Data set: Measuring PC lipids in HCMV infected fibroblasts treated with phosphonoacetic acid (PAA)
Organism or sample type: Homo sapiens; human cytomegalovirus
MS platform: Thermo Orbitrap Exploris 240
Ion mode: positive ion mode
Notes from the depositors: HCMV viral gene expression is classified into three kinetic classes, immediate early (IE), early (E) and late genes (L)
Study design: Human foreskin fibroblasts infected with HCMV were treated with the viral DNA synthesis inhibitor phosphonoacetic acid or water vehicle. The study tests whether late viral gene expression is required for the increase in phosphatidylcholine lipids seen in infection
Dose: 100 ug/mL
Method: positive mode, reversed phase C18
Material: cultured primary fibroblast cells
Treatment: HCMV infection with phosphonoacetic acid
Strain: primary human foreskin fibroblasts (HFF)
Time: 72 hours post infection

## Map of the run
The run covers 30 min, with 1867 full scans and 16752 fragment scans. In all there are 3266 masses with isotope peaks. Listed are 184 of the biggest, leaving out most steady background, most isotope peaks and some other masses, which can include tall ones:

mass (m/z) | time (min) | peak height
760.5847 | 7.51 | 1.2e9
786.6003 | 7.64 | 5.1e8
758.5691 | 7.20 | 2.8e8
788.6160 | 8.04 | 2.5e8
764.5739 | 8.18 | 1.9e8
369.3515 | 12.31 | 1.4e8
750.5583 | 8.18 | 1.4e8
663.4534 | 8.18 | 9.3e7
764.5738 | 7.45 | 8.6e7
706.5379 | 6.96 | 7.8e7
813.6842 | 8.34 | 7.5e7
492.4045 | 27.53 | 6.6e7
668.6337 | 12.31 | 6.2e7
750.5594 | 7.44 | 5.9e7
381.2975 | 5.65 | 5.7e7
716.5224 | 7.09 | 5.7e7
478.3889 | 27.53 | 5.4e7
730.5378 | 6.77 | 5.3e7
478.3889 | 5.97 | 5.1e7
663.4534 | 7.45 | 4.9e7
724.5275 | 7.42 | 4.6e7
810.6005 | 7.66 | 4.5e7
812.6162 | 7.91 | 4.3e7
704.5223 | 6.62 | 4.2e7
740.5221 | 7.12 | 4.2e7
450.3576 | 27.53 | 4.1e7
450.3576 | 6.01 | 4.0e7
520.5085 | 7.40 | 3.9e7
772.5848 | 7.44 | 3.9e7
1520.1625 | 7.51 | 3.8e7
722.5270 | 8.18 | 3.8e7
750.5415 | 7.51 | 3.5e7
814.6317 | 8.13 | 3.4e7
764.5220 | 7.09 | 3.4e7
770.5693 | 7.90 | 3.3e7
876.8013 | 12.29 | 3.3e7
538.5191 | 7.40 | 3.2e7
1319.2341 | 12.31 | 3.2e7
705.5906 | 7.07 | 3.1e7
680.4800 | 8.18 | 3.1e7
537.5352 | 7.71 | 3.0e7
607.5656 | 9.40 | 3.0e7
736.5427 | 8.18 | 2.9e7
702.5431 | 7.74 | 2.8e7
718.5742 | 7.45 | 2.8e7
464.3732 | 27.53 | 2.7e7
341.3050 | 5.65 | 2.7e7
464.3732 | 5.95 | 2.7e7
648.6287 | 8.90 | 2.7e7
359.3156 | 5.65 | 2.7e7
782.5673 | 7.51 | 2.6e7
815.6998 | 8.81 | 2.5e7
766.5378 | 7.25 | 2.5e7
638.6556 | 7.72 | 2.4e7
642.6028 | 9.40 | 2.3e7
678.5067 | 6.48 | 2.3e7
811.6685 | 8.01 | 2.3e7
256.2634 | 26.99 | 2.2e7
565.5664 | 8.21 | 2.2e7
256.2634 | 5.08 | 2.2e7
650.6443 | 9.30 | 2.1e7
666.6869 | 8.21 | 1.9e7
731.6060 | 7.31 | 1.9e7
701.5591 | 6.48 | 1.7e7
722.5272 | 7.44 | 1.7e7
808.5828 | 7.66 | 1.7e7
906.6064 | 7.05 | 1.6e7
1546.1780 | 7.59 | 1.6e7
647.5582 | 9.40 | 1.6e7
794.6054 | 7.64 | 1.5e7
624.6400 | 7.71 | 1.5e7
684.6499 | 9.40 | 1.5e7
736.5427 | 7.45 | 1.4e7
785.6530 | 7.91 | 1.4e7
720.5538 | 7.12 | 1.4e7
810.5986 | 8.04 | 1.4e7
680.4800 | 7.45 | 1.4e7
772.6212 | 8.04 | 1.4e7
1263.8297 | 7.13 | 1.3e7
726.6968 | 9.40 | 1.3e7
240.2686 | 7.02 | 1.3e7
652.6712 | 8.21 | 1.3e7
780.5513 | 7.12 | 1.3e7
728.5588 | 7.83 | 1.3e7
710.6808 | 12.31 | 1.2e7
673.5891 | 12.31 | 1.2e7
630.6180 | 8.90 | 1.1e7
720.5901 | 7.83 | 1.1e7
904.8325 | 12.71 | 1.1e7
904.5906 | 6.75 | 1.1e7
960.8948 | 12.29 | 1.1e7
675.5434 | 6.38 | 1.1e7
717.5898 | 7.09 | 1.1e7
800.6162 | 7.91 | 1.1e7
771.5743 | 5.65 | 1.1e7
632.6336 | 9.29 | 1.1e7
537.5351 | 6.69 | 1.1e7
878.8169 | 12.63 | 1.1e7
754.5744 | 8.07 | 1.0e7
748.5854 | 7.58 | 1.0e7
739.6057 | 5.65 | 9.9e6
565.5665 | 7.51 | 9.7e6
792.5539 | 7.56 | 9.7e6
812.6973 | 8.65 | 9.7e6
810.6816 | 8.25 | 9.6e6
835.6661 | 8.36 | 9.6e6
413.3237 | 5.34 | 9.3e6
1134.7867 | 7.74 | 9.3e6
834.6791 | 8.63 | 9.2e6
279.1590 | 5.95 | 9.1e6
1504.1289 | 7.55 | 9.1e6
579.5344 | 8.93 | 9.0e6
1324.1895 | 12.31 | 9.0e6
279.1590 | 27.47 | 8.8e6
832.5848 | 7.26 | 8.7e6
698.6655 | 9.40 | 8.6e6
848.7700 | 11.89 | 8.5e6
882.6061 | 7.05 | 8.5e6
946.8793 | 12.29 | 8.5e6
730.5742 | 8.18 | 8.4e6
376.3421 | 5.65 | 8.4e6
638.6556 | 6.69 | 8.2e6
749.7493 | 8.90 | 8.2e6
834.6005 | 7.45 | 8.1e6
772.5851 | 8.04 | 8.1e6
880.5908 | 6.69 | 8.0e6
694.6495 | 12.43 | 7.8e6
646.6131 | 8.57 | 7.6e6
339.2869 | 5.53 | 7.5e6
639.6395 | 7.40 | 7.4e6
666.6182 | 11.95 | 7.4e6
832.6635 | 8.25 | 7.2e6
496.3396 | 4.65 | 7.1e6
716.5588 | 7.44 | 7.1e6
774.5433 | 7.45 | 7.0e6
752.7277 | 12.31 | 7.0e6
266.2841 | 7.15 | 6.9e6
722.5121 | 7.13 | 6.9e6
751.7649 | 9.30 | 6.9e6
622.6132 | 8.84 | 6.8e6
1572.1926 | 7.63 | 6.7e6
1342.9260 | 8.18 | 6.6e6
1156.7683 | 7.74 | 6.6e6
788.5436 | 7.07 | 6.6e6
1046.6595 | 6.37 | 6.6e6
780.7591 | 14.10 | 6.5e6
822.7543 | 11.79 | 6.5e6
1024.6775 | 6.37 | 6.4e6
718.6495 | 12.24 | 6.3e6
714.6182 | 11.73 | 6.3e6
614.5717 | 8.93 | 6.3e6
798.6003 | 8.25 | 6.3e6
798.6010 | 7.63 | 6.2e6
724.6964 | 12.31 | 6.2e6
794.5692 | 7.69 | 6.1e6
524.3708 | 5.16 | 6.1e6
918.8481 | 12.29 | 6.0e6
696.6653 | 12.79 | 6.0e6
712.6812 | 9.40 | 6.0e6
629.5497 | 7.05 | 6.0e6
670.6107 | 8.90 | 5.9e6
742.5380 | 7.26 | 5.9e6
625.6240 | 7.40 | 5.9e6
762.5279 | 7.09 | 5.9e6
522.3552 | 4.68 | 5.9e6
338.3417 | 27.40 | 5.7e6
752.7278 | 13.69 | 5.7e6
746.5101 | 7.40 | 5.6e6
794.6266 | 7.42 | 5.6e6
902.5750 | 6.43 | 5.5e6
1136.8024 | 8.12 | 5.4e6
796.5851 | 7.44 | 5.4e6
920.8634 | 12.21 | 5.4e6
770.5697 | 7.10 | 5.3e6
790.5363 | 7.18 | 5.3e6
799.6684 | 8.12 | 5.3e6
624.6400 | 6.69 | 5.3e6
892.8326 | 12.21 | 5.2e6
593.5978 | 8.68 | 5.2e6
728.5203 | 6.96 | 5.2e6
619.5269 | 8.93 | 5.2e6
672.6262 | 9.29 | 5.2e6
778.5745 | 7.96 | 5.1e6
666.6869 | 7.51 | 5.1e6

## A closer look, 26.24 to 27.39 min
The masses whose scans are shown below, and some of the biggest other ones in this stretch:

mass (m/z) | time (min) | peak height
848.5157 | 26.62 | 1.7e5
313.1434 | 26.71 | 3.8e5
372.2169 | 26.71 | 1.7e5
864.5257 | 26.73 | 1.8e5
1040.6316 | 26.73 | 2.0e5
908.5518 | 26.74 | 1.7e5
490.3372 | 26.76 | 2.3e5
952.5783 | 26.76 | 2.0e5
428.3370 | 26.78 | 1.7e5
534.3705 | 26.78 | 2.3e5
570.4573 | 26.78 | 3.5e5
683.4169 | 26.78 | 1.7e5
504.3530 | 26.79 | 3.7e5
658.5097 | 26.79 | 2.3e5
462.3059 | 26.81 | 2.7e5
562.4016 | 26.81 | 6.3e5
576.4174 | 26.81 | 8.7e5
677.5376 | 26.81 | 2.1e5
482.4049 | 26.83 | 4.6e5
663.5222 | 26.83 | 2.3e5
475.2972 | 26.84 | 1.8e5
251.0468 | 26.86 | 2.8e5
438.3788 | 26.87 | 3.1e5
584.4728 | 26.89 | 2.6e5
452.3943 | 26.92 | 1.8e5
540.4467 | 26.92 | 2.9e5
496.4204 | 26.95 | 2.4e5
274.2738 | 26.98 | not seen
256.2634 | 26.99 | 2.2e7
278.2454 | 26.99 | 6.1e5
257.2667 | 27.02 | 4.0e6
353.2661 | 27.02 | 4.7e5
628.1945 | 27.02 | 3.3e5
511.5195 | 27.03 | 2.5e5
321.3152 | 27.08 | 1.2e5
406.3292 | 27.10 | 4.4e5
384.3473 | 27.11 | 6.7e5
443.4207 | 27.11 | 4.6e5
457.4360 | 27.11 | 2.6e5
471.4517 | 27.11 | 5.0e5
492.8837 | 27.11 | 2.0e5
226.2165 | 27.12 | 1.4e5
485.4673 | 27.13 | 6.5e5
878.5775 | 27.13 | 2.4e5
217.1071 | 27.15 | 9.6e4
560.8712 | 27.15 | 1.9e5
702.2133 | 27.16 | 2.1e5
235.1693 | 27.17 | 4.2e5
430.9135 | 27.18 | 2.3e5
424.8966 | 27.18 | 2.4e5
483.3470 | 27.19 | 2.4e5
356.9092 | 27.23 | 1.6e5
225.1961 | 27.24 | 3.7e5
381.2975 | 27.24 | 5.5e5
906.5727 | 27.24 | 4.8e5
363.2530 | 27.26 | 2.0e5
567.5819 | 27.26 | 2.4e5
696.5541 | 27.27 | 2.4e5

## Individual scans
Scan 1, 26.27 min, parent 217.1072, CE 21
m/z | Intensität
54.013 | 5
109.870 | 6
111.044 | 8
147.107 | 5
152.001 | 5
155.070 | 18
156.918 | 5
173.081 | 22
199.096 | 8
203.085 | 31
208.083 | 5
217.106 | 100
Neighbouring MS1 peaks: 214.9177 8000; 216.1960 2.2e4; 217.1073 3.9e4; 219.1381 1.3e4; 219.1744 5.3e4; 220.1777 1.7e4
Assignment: Best ion formula, uncertain: C10H17O5+. A better scan would help confirm this.

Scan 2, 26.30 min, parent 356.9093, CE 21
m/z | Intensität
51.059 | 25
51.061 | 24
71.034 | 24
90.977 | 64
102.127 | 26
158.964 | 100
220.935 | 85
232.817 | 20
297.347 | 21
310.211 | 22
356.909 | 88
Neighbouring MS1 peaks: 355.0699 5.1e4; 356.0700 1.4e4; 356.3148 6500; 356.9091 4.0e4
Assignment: Likely inorganic or metal-containing ion.

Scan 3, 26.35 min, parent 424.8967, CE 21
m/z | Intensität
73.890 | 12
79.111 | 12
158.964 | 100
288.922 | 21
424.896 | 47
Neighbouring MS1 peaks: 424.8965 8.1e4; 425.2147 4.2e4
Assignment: Likely inorganic or metal-containing ion.

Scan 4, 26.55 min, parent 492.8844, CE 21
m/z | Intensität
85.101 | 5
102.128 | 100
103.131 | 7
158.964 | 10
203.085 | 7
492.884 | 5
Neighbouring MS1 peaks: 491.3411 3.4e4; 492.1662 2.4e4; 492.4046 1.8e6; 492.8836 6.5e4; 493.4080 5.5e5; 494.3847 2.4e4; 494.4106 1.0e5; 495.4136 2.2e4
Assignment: No confident match or formula. The spectrum may be mixed.

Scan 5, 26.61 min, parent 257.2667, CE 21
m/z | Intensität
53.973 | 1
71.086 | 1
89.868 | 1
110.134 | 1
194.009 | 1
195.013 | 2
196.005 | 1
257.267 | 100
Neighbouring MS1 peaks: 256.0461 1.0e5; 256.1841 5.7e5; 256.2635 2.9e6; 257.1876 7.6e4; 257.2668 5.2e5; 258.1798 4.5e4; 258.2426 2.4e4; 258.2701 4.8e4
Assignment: Best ion formula, uncertain: C16H34NO+. What was isolated is the M+1 isotope of that ion.

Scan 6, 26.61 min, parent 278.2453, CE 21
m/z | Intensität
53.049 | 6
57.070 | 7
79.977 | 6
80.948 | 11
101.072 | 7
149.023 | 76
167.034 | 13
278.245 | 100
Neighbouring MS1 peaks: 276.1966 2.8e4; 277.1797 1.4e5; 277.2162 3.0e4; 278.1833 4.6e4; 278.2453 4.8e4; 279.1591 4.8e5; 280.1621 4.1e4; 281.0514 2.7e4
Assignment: Best ion formula, uncertain: C16H33NNaO+. This ion alone may not settle the call.

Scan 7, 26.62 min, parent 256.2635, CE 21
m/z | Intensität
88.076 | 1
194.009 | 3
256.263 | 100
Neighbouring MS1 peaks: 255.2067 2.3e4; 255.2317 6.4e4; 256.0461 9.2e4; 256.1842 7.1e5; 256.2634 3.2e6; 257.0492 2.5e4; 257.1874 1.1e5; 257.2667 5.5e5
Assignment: Appears at about the same time as scan 6, and together they fit one molecule, C16H33NO, as [M+Na]+ there and [M+H]+ here. That would make the ion C16H34NO+.

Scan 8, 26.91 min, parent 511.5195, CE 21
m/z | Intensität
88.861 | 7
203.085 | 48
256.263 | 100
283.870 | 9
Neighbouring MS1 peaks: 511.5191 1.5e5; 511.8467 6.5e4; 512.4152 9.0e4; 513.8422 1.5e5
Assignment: This mass peaks at the same time as that of scan 6, and together they fit one molecule, C16H33NO, as [M+Na]+ there and [2M+H]+ here. The ion is then C32H67N2O2+.
Assigned peaks:
256.263: C16H34NO+

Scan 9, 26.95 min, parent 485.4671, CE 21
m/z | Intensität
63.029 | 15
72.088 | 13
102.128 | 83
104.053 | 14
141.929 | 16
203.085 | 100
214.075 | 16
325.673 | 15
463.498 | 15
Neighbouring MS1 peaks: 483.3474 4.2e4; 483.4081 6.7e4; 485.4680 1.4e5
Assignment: Ranked ion formulas (unconfirmed): C29H61N2O3+, score 0.11.

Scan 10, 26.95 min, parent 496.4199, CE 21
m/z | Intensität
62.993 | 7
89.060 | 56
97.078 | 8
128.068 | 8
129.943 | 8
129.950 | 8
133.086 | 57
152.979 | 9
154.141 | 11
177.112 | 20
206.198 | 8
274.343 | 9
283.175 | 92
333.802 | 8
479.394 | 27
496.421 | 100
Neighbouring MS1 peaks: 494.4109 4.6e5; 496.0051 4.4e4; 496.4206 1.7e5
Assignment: Likely formula C26H54O7 ([M+NH4]+, ion C26H58NO7+).
Assigned peaks:
283.175: C12H27O7+
479.394: C26H55O7+
496.421: C26H58NO7+ precursor

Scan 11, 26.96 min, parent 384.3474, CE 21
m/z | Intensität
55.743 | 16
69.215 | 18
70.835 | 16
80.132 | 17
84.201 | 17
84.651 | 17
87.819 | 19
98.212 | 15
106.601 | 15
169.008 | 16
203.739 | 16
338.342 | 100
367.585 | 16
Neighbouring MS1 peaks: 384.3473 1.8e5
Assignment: Ion formula C23H46NO3+; adduct and structure open. A better scan would help confirm this. Some main peaks are unassigned, so the spectrum may be mixed.

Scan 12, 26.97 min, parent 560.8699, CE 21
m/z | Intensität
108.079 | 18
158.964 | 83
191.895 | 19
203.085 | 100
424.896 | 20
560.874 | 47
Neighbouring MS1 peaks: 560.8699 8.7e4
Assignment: Likely inorganic or metal-containing ion. A better scan would help confirm this.

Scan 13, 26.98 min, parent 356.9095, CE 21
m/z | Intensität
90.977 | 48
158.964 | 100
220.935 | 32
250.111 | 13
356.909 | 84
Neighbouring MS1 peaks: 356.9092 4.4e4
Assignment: Likely inorganic or metal-containing ion. A better scan would help confirm this.

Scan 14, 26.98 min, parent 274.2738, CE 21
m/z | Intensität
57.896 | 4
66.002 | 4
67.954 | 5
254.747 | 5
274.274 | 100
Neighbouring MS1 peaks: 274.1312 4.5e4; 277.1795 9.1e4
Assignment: Best ion formula, uncertain: C16H36NO2+.

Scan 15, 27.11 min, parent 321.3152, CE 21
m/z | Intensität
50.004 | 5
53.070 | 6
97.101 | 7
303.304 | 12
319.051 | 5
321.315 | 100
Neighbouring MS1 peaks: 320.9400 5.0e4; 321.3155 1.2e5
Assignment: Ion formula C22H41O+; adduct and structure open.
Assigned peaks:
97.101: C7H13+
303.304: C22H39+
321.315: C22H41O+ precursor

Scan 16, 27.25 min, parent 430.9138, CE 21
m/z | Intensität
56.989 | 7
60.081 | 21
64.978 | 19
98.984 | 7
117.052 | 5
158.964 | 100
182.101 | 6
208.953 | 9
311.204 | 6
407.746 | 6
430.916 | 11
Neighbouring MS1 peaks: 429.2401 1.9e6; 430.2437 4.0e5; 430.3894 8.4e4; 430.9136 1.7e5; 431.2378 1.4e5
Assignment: Likely salt cluster ion. A better scan would help confirm this. The spectrum may be mixed.

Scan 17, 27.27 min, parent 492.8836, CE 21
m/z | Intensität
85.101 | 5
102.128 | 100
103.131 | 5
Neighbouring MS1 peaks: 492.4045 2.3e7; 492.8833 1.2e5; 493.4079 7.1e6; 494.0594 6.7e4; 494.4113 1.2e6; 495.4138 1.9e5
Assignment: No confident match or formula. The spectrum may be mixed.

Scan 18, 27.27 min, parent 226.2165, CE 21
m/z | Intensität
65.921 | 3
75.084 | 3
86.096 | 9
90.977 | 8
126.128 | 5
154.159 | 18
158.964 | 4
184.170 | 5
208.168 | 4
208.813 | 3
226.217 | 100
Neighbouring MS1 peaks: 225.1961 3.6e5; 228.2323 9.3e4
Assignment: Best ion formula, uncertain: C14H28NO+.
Assigned peaks:
86.096: C5H12N+
126.128: C8H16N+
154.159: C10H20N+
184.170: C11H22NO+
226.217: C14H28NO+ precursor

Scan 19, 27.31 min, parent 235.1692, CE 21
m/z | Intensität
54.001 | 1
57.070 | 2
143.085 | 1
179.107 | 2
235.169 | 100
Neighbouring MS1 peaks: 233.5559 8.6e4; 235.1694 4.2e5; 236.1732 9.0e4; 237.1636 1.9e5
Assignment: Likely formula C15H22O2 ([M+H]+, ion C15H23O2+).
Candidates for C15H22O2 [M+H]+, with the chance of each:
3,5-Ditert-butyl-4-hydroxybenzaldehyde, CC(C)(C)c1cc(C=O)cc(C(C)(C)C)c1O (36%)
3,5-Di-tert-butylsalicylaldehyde, CC(C)(C)c1cc(C=O)c(O)c(C(C)(C)C)c1 (6%)
butyl 2-tert-butylbenzoate, CCCCOC(=O)c1ccccc1C(C)(C)C (5%)
none of these (53%)
Assigned peaks:
57.070: C4H9+
179.107: C11H15O2+
235.169: C15H23O2+ precursor

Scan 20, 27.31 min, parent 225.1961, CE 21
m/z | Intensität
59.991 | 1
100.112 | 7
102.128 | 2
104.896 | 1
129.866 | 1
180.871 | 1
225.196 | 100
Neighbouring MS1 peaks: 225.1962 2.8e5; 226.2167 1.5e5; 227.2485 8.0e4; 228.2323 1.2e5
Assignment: Tentatively Dicyclohexylurea, O=C(NC1CCCCC1)NC1CCCCC1 (C13H24N2O, [M+H]+).
Candidates for C13H24N2O [M+H]+, with the chance of each:
Dicyclohexylurea, O=C(NC1CCCCC1)NC1CCCCC1 (52%)
none of these (48%)
Assigned peaks:
100.112: C6H14N+
102.128: C6H16N+
225.196: C13H25N2O+ precursor

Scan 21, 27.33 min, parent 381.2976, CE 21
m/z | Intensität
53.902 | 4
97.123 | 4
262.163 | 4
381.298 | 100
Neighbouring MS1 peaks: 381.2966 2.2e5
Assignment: Best ion formula, uncertain: C21H42NaO4+. This ion alone may not settle the call.

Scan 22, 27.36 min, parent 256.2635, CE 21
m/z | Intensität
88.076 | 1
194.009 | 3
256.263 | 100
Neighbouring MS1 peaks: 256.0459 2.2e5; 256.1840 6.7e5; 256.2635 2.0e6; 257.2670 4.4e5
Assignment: This mass peaks at the same time as that of scan 6, and the two masses fit one molecule, C16H33NO, as [M+Na]+ there and [M+H]+ here. That would make the ion C16H34NO+.

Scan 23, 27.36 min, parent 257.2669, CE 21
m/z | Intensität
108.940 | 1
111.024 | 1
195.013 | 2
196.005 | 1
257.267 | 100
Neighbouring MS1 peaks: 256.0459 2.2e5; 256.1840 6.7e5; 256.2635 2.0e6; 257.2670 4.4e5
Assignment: Best ion formula, uncertain: C16H34NO+. What was isolated is the M+1 isotope of that ion.

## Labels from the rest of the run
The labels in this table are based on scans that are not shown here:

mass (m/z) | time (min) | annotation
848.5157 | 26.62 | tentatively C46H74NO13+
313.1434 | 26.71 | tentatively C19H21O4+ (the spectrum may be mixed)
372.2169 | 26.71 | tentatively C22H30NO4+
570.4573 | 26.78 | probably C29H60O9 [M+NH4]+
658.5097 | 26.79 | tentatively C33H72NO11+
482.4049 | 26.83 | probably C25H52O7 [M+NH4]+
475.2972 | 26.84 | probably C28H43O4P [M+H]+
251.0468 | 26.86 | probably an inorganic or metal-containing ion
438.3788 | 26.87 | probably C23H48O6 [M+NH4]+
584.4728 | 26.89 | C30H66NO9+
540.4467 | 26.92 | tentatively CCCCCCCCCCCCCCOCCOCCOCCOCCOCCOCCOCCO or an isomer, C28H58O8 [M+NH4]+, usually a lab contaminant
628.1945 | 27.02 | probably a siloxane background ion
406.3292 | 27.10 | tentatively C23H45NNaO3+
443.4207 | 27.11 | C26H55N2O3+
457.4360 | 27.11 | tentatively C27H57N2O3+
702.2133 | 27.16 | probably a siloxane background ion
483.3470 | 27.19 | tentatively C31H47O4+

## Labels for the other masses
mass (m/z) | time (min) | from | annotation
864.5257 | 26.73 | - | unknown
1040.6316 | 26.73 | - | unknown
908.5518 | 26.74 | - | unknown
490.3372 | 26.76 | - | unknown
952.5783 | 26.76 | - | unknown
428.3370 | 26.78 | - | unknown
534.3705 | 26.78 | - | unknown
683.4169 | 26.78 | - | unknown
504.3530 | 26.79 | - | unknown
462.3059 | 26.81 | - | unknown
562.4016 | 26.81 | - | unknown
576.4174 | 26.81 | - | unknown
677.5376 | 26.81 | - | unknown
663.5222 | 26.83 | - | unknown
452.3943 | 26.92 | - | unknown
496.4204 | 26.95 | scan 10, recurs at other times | probably C26H54O7 [M+NH4]+ (perhaps background, or a peak's tail)
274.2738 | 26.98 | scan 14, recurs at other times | tentatively C16H36NO2+ (not in the survey scan, so doubtful) (perhaps background, or a peak's tail)
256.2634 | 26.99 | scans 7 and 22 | tentatively C16H34NO+, which with 278.2454 and 511.5195 fits [M+H]+ of C16H33NO
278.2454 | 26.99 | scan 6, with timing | probably [M+Na]+ of the molecule that gives 256.2634 (tentatively C16H33NO)
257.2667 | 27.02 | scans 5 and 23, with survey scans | probably an isotope peak of 256.2634
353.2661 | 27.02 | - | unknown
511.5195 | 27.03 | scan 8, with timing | probably [2M+H]+ of the molecule that gives 256.2634 (tentatively C16H33NO)
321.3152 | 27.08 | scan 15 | C22H41O+
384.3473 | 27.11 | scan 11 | probably C23H46NO3+ (the spectrum may be mixed)
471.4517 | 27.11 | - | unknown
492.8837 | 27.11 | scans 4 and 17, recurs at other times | unknown (perhaps background, or a peak's tail)
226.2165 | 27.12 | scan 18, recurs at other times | tentatively C14H28NO+ (perhaps background, or a peak's tail)
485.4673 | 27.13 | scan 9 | unknown
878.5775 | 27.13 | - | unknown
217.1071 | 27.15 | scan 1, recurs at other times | tentatively C10H17O5+ (perhaps background, or a peak's tail)
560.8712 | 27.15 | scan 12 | probably an inorganic or metal-containing ion
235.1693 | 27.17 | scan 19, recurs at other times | probably C15H22O2 [M+H]+ (perhaps background, or a peak's tail)
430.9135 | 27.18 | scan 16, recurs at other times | probably a salt cluster ion (perhaps background, or a peak's tail)
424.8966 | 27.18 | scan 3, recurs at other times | probably an inorganic or metal-containing ion (perhaps background, or a peak's tail)
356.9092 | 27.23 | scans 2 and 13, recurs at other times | probably an inorganic or metal-containing ion (perhaps background, or a peak's tail)
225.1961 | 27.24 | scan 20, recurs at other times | tentatively Dicyclohexylurea, C13H24N2O [M+H]+, usually a lab contaminant (perhaps background, or a peak's tail)
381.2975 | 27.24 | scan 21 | tentatively C21H42NaO4+
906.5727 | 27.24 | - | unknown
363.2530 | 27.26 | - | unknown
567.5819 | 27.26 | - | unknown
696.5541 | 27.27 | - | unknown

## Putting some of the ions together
- At 26.99 min, 3 masses probably come from one molecule, C16H33NO: 256.2634 [M+H]+, 278.2454 [M+Na]+ and 511.5195 [2M+H]+.